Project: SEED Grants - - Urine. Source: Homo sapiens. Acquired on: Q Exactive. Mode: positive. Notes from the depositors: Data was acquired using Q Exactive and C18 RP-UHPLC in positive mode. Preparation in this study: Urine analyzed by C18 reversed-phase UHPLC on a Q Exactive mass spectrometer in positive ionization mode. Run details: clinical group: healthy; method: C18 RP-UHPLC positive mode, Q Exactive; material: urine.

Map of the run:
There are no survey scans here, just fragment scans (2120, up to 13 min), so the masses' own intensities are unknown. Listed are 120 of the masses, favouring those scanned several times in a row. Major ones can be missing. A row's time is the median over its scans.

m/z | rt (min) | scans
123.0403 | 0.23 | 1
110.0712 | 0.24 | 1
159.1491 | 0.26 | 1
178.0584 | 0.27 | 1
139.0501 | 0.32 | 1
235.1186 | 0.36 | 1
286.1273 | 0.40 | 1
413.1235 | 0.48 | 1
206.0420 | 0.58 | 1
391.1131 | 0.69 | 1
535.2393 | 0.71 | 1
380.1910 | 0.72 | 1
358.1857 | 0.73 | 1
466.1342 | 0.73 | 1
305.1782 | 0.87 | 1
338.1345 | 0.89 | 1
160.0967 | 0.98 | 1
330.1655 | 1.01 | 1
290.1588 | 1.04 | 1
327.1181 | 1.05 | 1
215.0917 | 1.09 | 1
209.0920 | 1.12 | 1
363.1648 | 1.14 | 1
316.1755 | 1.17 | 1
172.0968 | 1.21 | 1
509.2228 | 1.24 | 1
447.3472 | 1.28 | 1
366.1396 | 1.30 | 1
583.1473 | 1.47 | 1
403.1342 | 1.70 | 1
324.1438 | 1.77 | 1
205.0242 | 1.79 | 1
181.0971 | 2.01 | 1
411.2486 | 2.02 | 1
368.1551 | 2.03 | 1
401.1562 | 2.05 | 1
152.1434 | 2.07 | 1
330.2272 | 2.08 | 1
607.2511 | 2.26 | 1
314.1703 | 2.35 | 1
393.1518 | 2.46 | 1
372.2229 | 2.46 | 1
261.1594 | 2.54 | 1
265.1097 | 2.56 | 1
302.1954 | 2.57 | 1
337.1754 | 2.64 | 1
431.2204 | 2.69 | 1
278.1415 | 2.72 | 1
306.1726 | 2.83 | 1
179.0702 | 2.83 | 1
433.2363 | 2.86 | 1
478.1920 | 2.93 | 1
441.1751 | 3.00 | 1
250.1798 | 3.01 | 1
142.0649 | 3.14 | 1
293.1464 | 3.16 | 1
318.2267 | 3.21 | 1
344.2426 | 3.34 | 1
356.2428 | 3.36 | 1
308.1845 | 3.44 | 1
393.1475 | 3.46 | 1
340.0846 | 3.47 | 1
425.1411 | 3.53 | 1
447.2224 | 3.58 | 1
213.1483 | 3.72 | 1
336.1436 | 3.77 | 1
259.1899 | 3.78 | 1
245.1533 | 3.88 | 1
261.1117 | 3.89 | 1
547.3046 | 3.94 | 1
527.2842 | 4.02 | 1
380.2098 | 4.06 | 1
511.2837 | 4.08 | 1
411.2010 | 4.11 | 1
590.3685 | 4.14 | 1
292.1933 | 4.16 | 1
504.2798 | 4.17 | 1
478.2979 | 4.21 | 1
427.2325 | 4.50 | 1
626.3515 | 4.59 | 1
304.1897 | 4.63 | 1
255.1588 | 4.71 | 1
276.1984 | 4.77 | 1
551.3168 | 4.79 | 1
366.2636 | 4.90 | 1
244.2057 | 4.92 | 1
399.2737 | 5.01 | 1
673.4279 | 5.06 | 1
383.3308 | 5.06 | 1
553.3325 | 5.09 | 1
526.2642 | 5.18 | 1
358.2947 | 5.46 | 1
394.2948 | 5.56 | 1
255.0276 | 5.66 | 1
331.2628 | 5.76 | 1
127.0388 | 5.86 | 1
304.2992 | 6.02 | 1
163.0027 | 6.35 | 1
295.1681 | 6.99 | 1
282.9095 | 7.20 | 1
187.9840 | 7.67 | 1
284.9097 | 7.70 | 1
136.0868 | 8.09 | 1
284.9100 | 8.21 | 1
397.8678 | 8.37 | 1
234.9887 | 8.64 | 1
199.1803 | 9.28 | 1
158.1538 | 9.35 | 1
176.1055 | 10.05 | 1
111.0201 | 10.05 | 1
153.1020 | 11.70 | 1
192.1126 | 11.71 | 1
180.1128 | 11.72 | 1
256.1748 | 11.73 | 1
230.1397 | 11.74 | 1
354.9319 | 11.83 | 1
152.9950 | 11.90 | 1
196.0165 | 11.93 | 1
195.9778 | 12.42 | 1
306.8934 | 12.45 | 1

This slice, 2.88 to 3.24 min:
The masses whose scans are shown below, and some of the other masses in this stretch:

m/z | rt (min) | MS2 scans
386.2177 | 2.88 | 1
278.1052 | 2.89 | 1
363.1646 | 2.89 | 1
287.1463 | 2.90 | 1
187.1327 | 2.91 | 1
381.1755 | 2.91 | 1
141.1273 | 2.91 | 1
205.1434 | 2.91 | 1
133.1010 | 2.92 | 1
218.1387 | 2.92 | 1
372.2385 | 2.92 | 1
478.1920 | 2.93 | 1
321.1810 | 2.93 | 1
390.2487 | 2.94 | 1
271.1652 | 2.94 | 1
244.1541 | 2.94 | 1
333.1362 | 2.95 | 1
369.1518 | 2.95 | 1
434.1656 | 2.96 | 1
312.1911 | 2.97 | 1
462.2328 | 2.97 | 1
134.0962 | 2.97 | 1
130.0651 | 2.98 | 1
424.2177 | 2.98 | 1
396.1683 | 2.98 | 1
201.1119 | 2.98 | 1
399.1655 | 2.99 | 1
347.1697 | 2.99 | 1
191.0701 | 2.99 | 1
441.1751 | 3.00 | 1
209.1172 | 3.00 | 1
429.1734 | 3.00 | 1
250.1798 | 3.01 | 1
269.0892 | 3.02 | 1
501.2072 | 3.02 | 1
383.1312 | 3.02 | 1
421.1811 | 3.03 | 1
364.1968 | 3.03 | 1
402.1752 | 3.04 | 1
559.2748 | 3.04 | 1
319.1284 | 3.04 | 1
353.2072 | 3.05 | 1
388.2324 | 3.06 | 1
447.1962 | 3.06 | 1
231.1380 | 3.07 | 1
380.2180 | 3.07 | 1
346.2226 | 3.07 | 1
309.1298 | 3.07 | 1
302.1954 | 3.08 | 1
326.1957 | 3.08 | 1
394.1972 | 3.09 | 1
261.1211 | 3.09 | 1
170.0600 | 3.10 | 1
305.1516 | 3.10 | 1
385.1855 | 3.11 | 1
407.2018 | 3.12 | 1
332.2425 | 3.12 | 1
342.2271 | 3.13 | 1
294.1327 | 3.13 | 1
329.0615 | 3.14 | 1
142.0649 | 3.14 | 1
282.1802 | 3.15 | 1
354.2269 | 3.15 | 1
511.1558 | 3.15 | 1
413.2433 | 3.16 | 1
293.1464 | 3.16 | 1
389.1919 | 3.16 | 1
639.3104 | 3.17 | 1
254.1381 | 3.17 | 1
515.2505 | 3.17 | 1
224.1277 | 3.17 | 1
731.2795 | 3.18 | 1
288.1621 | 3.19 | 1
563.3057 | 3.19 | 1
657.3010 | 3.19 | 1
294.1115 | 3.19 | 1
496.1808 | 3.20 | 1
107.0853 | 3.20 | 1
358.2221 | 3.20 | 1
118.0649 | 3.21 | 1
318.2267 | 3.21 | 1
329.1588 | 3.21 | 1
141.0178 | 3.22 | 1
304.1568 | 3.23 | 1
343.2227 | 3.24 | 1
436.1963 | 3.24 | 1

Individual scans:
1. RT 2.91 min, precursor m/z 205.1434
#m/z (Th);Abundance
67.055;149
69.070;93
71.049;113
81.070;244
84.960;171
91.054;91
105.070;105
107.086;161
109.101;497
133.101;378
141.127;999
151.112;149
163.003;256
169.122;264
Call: Likely formula C10H20O4 ([M+H]+, ion C10H21O4+).
Peaks:
  67.055: C5H7+
  69.070: C5H9+
  71.049: C4H7O+
  81.070: C6H9+
  91.054: C7H7+
  105.070: C8H9+
  107.086: C8H11+
  109.101: C8H13+
  133.101: C10H13+
  141.127: C9H17O+
  151.112: C10H15O+
  169.122: C10H17O2+

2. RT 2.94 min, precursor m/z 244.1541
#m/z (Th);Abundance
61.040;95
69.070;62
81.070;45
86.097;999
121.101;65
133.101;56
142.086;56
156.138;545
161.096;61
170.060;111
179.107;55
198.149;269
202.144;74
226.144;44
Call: The ion is C12H22NO4+. Likely class: Carboxylic acids and derivatives.
Peaks:
  69.070: C5H9+
  81.070: C6H9+
  86.097: C5H12N+
  121.101: C9H13+
  133.101: C10H13+
  142.086: C7H12NO2+
  156.138: C9H18NO+
  161.096: C11H13O+
  179.107: C11H15O2+
  198.149: C11H20NO2+
  202.144: C10H20NO3+
  226.144: C12H20NO3+

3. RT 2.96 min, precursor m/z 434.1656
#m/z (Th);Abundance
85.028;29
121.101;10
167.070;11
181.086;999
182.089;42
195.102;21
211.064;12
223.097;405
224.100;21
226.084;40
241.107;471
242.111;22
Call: Likely formula C18H24O11 ([M+NH4]+, ion C18H28NO11+).
Peaks:
  181.086: C10H13O3+
  223.097: C12H15O4+
  241.107: C12H17O5+

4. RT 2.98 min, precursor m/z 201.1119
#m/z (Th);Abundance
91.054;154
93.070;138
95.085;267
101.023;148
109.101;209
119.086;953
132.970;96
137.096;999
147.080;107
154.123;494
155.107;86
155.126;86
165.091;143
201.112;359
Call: Likely formula C10H16O4 ([M+H]+, ion C10H17O4+).
Peaks:
  91.054: C7H7+
  93.070: C7H9+
  95.085: C7H11+
  101.023: C4H5O3+
  109.101: C8H13+
  119.086: C9H11+
  137.096: C9H13O+
  147.080: C10H11O+
  155.107: C9H15O2+
  165.091: C10H13O2+
  201.112: C10H17O4+ precursor

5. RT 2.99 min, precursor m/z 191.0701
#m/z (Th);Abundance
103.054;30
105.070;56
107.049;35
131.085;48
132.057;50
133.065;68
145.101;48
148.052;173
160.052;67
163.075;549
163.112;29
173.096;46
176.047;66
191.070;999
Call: The ion is C11H11O3+.
Peaks:
  103.054: C8H7+
  105.070: C8H9+
  107.049: C7H7O+
  133.065: C9H9O+
  148.052: C9H8O2+•
  160.052: C10H8O2+•
  163.075: C10H11O2+
  176.047: C10H8O3+•
  191.070: C11H11O3+ precursor

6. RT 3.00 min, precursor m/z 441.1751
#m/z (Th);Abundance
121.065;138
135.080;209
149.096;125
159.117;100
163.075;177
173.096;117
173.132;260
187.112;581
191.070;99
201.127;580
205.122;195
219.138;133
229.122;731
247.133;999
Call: Likely formula C21H28O10 ([M+H]+, ion C21H29O10+).
Peaks:
  121.065: C8H9O+
  135.080: C9H11O+
  149.096: C10H13O+
  159.117: C12H15+
  163.075: C10H11O2+
  173.096: C12H13O+
  173.132: C13H17+
  187.112: C13H15O+
  191.070: C11H11O3+
  201.127: C14H17O+
  205.122: C13H17O2+
  219.138: C14H19O2+
  229.122: C15H17O2+
  247.133: C15H19O3+

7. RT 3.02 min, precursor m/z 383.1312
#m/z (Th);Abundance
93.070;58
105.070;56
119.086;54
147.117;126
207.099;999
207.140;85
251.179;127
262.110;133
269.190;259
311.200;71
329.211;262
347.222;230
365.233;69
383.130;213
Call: Likely formula C16H24O9 ([M+Na]+, ion C16H24NaO9+).
Peaks:
  93.070: C7H9+
  105.070: C8H9+
  119.086: C9H11+
  147.117: C11H15+
  207.099: C10H16NaO3+
  383.130: C16H24NaO9+ precursor

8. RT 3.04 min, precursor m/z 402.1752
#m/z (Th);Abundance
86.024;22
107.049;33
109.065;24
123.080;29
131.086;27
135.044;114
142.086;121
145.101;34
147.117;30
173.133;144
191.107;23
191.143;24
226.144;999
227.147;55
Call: Likely formula C18H27NO9 ([M+H]+, ion C18H28NO9+).
Peaks:
  135.044: C8H7O2+
  142.086: C7H12NO2+
  173.133: C13H17+
  226.144: C12H20NO3+

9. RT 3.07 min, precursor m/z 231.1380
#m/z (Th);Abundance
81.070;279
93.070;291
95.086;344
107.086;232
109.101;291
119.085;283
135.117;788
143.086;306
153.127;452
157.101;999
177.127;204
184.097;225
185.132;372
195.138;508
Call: The ion is C15H19O2+.
Peaks:
  81.070: C6H9+
  93.070: C7H9+
  95.086: C7H11+
  107.086: C8H11+
  109.101: C8H13+
  119.085: C9H11+
  135.117: C10H15+
  143.086: C11H11+
  157.101: C12H13+
  177.127: C12H17O+
  185.132: C14H17+

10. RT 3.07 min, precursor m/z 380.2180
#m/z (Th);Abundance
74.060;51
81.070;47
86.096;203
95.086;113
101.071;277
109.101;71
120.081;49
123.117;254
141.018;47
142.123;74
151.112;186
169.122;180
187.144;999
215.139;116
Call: Tentatively Thr-Ile-Phe, CCC(C)C(NC(=O)C(N)C(C)O)C(=O)NC(Cc1ccccc1)C(=O)O or a related isomer (C19H29N3O5, [M+H]+). Likely class: Polypeptides.
Peaks:
  74.060: C3H8NO+
  81.070: C6H9+
  86.096: C5H12N+
  95.086: C7H11+
  101.071: C4H9N2O+
  109.101: C8H13+
  120.081: C8H10N+
  123.117: C9H15+
  141.018: C6H5O4+
  142.123: C8H16NO+
  151.112: C10H15O+
  169.122: C10H17O2+
  187.144: C9H19N2O2+
  215.139: C10H19N2O3+
Chance of each structure for C19H29N3O5 [M+H]+:
  Thr-Ile-Phe, CCC(C)C(NC(=O)C(N)C(C)O)C(=O)NC(Cc1ccccc1)C(=O)O, p=44%
  Thr-Leu-Phe, CC(C)CC(NC(=O)C(N)C(C)O)C(=O)NC(Cc1ccccc1)C(=O)O, p=7%
  not listed, p=49%

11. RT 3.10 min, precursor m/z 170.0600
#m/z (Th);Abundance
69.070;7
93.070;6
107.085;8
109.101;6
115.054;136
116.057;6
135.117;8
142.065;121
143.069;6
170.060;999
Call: The ion is C11H8NO+.
Peaks:
  115.054: C9H7+
  142.065: C10H8N+
  170.060: C11H8NO+ precursor

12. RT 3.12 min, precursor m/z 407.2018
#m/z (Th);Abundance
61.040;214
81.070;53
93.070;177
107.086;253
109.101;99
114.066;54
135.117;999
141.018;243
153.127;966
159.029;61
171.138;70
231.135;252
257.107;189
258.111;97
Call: Ion formula probably C16H28N6NaO5+. The call may need more than this one scan.
Peaks:
  81.070: C6H9+
  93.070: C7H9+
  107.086: C8H11+
  109.101: C8H13+
  114.066: C4H8N3O+
  135.117: C10H15+
  141.018: C6H5O4+
  153.127: C10H17O+
  159.029: C6H7O5+
  171.138: C10H19O2+
  258.111: C13H17NNaO3+

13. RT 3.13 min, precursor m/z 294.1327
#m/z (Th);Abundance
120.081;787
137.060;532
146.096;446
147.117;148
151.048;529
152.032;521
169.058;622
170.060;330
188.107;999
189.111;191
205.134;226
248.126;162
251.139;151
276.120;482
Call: Likely formula C15H19NO5 ([M+H]+, ion C15H20NO5+).
Peaks:
  120.081: C8H10N+
  137.060: C8H9O2+
  146.096: C10H12N+
  147.117: C11H15+
  188.107: C12H14NO+
Chance of each structure for C15H19NO5 [M+H]+:
  6-[(1-carboxy-2-phenylethyl)amino]-6-oxohexanoic acid, O=C(O)CCCCC(=O)NC(Cc1ccccc1)C(=O)O (in silico), p=18%
  not listed, p=82%

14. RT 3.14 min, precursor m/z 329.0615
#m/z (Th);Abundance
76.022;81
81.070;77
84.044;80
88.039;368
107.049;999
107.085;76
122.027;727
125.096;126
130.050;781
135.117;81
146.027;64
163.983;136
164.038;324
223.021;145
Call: Likely formula C13H16N2O4S2 ([M+H]+, ion C13H17N2O4S2+).
Peaks:
  76.022: C2H6NS+
  81.070: C6H9+
  84.044: C4H6NO+
  88.039: C3H6NO2+
  107.049: C7H7O+
  107.085: C8H11+
  122.027: C3H8NO2S+
  125.096: C8H13O+
  130.050: C5H8NO3+
  135.117: C10H15+
  146.027: C5H8NO2S+
  163.983: C4H6NO2S2+
  164.038: C5H10NO3S+
  223.021: C6H11N2O3S2+

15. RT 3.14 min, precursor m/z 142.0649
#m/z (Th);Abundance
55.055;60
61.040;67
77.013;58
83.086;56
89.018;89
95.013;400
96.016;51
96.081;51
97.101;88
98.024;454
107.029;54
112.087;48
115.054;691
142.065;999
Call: The ion is C10H8N+. May be an in-source fragment.

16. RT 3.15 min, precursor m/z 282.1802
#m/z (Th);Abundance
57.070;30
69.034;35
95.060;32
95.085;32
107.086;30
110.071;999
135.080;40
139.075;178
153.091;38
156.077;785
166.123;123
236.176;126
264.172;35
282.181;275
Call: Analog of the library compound (CCCCC(=O)NC(Cc1c[nH]cn1)C(=O)O); mass difference +42.0470, +C3H6. That gives C14H23N3O3 ([M+H]+). The link is tentative.
Peaks:
  57.070: C4H9+
  95.060: C5H7N2+
  110.071: C5H8N3+
  156.077: C6H10N3O2+
  236.176: C13H22N3O+
  282.181: C14H24N3O3+ precursor

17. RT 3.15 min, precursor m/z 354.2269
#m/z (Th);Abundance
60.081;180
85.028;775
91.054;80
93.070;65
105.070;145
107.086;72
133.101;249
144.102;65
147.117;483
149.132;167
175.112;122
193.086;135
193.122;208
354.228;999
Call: Level 3: CAR 12:3;O | C19H31NO5 | [M+H]+. Only the carbons, unsaturation and extra oxygens of the chain are known.
Peaks:
  60.081: C3H10N+
  85.028: C4H5O2+
  91.054: C7H7+
  93.070: C7H9+
  105.070: C8H9+
  107.086: C8H11+
  133.101: C10H13+
  144.102: C7H14NO2+
  147.117: C11H15+
  149.132: C11H17+
  175.112: C12H15O+
  193.086: C11H13O3+
  193.122: C12H17O2+
  354.228: C19H32NO5+ precursor

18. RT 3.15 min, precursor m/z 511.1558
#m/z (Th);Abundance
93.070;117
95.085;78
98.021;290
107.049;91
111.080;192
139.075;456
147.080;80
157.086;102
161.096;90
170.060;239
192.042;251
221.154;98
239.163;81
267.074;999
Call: The ion is C26H24N4NaO6+.
Peaks:
  93.070: C7H9+
  95.085: C7H11+
  98.021: C2H5NNaO2+
  107.049: C7H7O+
  111.080: C7H11O+
  139.075: C8H11O2+
  147.080: C10H11O+
  157.086: C8H13O3+
  161.096: C11H13O+
  170.060: C11H8NO+
  192.042: C11H7NNaO+
  267.074: C13H12N2NaO3+

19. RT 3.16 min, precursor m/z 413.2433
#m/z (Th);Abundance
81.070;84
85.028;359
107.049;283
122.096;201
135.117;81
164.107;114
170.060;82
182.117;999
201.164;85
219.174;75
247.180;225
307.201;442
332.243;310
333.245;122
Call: Ion formula probably C24H33N2O4+.
Peaks:
  81.070: C6H9+
  85.028: C4H5O2+
  107.049: C7H7O+
  122.096: C8H12N+
  135.117: C10H15+
  164.107: C10H14NO+
  170.060: C11H8NO+
  182.117: C10H16NO2+
  201.164: C15H21+
  219.174: C15H23O+
  247.180: C15H23N2O+
  307.201: C17H27N2O3+

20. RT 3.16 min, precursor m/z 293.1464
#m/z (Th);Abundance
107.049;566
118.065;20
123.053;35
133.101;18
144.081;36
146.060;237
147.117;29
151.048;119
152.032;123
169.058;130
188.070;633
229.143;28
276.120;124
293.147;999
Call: Ion formula probably C13H22N2NaO4+. Likely class: Carboxylic acids and derivatives.
Peaks:
  107.049: C7H7O+
  123.053: C4H8N2NaO+
  144.081: C10H10N+
  146.060: C9H8NO+
  147.117: C11H15+
  151.048: C5H8N2NaO2+
  152.032: C5H7NNaO3+
  169.058: C5H10N2NaO3+
  188.070: C11H10NO2+
  229.143: C12H21O4+
  276.120: C13H19NNaO4+
  293.147: C13H22N2NaO4+ precursor

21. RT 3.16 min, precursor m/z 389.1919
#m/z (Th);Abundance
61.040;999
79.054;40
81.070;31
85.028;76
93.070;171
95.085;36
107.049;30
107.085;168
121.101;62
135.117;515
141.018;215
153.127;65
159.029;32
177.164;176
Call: Low-mass fragments fit 153.127 C10H17O+, 135.117 C10H15+, 121.101 C9H13+, 107.085 C8H11+, 93.070 C7H9+, 85.028 C4H5O2+. Tentative formulas, best first: C17H29N2O8+, score 0.26. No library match.

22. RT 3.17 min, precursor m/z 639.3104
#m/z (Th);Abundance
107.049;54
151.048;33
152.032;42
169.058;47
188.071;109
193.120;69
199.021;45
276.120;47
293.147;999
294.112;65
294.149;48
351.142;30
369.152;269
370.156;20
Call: Low-mass fragments fit 107.049 C7H7O+. No formula scored well. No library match.

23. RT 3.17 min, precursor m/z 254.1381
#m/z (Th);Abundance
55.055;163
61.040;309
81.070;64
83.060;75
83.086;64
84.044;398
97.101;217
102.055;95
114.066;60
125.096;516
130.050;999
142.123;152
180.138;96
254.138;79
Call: The ion is C13H20NO4+. Likely class: Carboxylic acids and derivatives.
Peaks:
  55.055: C4H7+
  81.070: C6H9+
  83.086: C6H11+
  84.044: C4H6NO+
  97.101: C7H13+
  102.055: C4H8NO2+
  125.096: C8H13O+
  130.050: C5H8NO3+
  142.123: C8H16NO+
  180.138: C11H18NO+
  254.138: C13H20NO4+ precursor

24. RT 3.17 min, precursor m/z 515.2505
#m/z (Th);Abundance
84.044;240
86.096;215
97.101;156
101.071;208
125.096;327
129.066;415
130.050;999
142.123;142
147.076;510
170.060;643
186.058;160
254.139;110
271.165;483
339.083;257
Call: Likely formula C26H34N4O7 ([M+H]+, ion C26H35N4O7+). Likely class: Carboxylic acids and derivatives.
Peaks:
  84.044: C4H6NO+
  86.096: C5H12N+
  97.101: C7H13+
  101.071: C4H9N2O+
  125.096: C8H13O+
  129.066: C5H9N2O2+
  130.050: C5H8NO3+
  142.123: C8H16NO+
  147.076: C5H11N2O3+
  170.060: C11H8NO+
  254.139: C13H20NO4+
  271.165: C13H23N2O4+

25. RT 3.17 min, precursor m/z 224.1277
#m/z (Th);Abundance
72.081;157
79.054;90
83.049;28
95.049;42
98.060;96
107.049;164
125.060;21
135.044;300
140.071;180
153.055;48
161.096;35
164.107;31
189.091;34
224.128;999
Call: The ion is C12H18NO3+.
Peaks:
  72.081: C4H10N+
  79.054: C6H7+
  83.049: C5H7O+
  95.049: C6H7O+
  98.060: C5H8NO+
  107.049: C7H7O+
  125.060: C7H9O2+
  135.044: C8H7O2+
  140.071: C7H10NO2+
  153.055: C8H9O3+
  161.096: C11H13O+
  164.107: C10H14NO+
  189.091: C12H13O2+
  224.128: C12H18NO3+ precursor

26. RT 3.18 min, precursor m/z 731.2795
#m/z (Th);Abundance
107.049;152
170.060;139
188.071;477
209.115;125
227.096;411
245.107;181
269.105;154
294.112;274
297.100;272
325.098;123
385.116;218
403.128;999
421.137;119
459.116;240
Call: Low-mass fragments fit 107.049 C7H7O+. No formula scored well. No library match.

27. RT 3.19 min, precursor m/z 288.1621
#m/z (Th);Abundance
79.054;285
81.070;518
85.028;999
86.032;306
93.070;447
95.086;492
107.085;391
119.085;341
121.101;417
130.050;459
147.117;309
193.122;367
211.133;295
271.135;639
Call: Ion formula probably C14H26NO3S+.
Peaks:
  79.054: C6H7+
  81.070: C6H9+
  85.028: C4H5O2+
  93.070: C7H9+
  95.086: C7H11+
  107.085: C8H11+
  119.085: C9H11+
  121.101: C9H13+
  130.050: C5H8NO3+
  147.117: C11H15+
  193.122: C12H17O2+
  211.133: C12H19O3+
  271.135: C14H23O3S+

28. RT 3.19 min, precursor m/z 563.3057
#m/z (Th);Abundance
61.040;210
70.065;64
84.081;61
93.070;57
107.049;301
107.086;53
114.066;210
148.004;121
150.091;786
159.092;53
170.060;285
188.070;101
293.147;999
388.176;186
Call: Low-mass fragments fit 159.092 C10H11N2+, 150.091 C9H12NO+, 114.066 C4H8N3O+, 107.086 C8H11+, 107.049 C7H7O+, 93.070 C7H9+, 84.081 C5H10N+, 70.065 C4H8N+. No formula scored well. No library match.

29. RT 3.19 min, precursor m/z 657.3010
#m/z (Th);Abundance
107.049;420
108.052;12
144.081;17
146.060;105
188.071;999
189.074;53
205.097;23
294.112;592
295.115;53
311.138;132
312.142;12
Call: Low-mass fragments fit 107.049 C7H7O+. Tentative formulas, best first: C34H45N2O11+, score 0.20. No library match.

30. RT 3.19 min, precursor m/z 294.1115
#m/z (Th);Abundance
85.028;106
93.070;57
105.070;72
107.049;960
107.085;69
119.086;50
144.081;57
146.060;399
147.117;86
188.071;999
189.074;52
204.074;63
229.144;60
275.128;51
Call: Ion formula probably C18H16NO3+.
Peaks:
  85.028: C4H5O2+
  93.070: C7H9+
  105.070: C8H9+
  107.049: C7H7O+
  107.085: C8H11+
  119.086: C9H11+
  144.081: C10H10N+
  146.060: C9H8NO+
  188.071: C11H10NO2+

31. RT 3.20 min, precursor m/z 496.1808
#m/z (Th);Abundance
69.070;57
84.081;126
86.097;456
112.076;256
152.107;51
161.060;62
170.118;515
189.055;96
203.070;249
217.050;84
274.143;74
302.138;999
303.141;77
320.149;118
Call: Ion formula probably C23H30NO11+.
Peaks:
  69.070: C5H9+
  84.081: C5H10N+
  86.097: C5H12N+
  112.076: C6H10NO+
  152.107: C9H14NO+
  161.060: C10H9O2+
  170.118: C9H16NO2+
  189.055: C11H9O3+
  203.070: C12H11O3+
  217.050: C12H9O4+
  274.143: C16H20NO3+
  302.138: C17H20NO4+
  320.149: C17H22NO5+

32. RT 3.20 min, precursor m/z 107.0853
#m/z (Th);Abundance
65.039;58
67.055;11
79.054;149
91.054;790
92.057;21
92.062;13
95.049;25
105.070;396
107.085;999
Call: The ion is C8H11+.
Peaks:
  65.039: C5H5+
  79.054: C6H7+
  91.054: C7H7+
  107.085: C8H11+ precursor

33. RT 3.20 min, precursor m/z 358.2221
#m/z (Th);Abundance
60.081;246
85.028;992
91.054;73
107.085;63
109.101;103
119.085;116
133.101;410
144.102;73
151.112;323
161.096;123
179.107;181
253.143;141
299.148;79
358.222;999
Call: [M+H]+ of CAR 11:2;O2, C18H31NO6 (rule-based lipid annotation).
Peaks:
  60.081: C3H10N+
  85.028: C4H5O2+
  91.054: C7H7+
  107.085: C8H11+
  109.101: C8H13+
  119.085: C9H11+
  133.101: C10H13+
  144.102: C7H14NO2+
  151.112: C10H15O+
  161.096: C11H13O+
  179.107: C11H15O2+
  253.143: C14H21O4+
  299.148: C15H23O6+
  358.222: C18H32NO6+ precursor

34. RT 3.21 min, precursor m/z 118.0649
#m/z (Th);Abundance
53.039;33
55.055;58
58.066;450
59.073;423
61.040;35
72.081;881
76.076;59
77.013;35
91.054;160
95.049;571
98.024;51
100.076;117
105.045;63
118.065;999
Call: Ion formula probably C8H8N+.

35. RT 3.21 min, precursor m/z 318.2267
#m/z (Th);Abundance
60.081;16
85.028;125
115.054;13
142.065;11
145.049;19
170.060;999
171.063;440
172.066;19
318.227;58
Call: Ion formula probably C16H32NO5+.

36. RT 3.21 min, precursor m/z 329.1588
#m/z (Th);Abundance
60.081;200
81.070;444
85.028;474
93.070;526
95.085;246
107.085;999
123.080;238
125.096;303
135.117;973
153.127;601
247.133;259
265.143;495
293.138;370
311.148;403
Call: The ion is C16H25O7+.
Peaks:
  81.070: C6H9+
  85.028: C4H5O2+
  93.070: C7H9+
  95.085: C7H11+
  107.085: C8H11+
  123.080: C8H11O+
  125.096: C8H13O+
  135.117: C10H15+
  153.127: C10H17O+
  247.133: C15H19O3+
  265.143: C15H21O4+
  293.138: C16H21O5+
  311.148: C16H23O6+

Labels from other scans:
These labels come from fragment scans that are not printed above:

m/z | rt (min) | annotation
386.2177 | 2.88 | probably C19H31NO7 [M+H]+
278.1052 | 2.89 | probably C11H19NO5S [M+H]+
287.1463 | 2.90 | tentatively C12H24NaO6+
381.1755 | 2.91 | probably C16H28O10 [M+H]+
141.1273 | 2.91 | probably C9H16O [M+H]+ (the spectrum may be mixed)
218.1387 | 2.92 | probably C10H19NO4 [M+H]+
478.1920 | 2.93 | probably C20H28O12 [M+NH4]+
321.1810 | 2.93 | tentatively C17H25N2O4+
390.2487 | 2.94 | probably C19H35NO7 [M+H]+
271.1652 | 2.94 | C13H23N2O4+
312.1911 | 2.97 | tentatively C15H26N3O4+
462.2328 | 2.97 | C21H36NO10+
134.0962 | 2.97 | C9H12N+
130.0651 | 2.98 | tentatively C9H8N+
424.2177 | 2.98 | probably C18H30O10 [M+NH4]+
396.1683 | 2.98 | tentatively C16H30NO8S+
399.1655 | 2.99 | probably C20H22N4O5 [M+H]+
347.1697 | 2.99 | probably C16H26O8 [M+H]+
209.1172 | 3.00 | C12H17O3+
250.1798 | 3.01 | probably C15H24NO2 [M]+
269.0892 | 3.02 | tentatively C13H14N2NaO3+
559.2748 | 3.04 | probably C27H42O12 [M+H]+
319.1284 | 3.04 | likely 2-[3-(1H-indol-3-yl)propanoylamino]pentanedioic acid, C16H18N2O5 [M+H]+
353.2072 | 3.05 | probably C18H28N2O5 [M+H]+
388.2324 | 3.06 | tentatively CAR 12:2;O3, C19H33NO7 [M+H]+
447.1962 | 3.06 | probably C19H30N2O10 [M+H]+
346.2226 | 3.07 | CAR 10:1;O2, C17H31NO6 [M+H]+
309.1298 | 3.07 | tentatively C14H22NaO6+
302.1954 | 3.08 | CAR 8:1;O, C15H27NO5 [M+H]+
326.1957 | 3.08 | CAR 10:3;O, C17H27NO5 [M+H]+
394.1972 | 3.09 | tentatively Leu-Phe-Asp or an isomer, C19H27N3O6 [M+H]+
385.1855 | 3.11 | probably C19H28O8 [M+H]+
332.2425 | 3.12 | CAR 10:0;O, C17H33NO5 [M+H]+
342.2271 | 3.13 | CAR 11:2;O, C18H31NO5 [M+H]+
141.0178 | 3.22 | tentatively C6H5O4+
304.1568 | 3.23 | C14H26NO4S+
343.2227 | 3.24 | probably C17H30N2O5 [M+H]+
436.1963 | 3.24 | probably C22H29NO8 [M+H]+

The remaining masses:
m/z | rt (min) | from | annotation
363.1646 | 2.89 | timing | probably [M+H-H2O]+ of the molecule that gives 381.1755 (C16H28O10)
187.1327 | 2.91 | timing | probably [M+H-H2O]+ of the molecule that gives 205.1434 (C10H20O4)
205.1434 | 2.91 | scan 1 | probably C10H20O4 [M+H]+
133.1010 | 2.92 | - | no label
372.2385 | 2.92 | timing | probably [M+H-H2O]+ of the molecule that gives 390.2487 (C19H35NO7)
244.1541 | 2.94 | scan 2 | C12H22NO4+
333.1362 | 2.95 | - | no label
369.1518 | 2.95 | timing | probably [M+Na]+ of the molecule that gives 347.1697 (C16H26O8)
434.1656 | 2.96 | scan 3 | probably C18H24O11 [M+NH4]+
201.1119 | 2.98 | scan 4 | probably C10H16O4 [M+H]+
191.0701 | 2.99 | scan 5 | C11H11O3+
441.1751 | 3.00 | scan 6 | probably C21H28O10 [M+H]+
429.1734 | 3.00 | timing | probably [M+Na]+ of the molecule that gives 424.2177 (C18H30O10)
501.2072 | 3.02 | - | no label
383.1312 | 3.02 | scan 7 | probably C16H24O9 [M+Na]+
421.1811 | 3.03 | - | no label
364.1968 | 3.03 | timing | probably [M+NH4]+ of the molecule that gives 347.1697 (C16H26O8)
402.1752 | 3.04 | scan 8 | probably C18H27NO9 [M+H]+
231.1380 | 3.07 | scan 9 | C15H19O2+
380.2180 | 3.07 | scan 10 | tentatively Thr-Ile-Phe or an isomer, C19H29N3O5 [M+H]+
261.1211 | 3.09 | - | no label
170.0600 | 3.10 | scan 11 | C11H8NO+
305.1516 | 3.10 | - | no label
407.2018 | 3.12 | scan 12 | tentatively C16H28N6NaO5+
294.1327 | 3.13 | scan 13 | probably C15H19NO5 [M+H]+
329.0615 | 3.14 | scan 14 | probably C13H16N2O4S2 [M+H]+
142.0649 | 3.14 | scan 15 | probably C10H8N+
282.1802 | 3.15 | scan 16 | probably C14H23N3O3 [M+H]+
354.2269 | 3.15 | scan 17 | CAR 12:3;O, C19H31NO5 [M+H]+
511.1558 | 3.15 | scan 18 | C26H24N4NaO6+
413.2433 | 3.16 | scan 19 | tentatively C24H33N2O4+
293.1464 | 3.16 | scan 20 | tentatively C13H22N2NaO4+
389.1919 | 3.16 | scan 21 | no label
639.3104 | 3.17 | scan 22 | no label
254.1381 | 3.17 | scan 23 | C13H20NO4+
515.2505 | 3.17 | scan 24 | probably C26H34N4O7 [M+H]+
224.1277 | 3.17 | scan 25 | C12H18NO3+
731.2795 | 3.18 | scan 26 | no label
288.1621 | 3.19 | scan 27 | tentatively C14H26NO3S+
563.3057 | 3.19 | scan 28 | no label
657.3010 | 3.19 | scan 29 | no label
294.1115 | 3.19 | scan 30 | tentatively C18H16NO3+
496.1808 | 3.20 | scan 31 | tentatively C23H30NO11+
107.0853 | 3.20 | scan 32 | C8H11+
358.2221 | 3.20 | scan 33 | CAR 11:2;O2, C18H31NO6 [M+H]+
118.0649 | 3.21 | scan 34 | tentatively C8H8N+
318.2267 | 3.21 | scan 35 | tentatively C16H32NO5+
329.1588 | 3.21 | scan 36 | C16H25O7+

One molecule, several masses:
- At 2.91 min, 2 masses probably come from one molecule, C16H28O10: 381.1755 [M+H]+ and 363.1646 [M+H-H2O]+.
- At 2.91 min, 2 masses probably come from one molecule, C10H20O4: 205.1434 [M+H]+ and 187.1327 [M+H-H2O]+.
- At 2.94 min, 2 masses probably come from one molecule, C19H35NO7: 390.2487 [M+H]+ and 372.2385 [M+H-H2O]+.
- At 2.98 min, 2 masses probably come from one molecule, C18H30O10: 424.2177 [M+NH4]+ and 429.1734 [M+Na]+.
- At 2.99 min, 3 masses probably come from one molecule, C16H26O8: 347.1697 [M+H]+, 369.1518 [M+Na]+ and 364.1968 [M+NH4]+.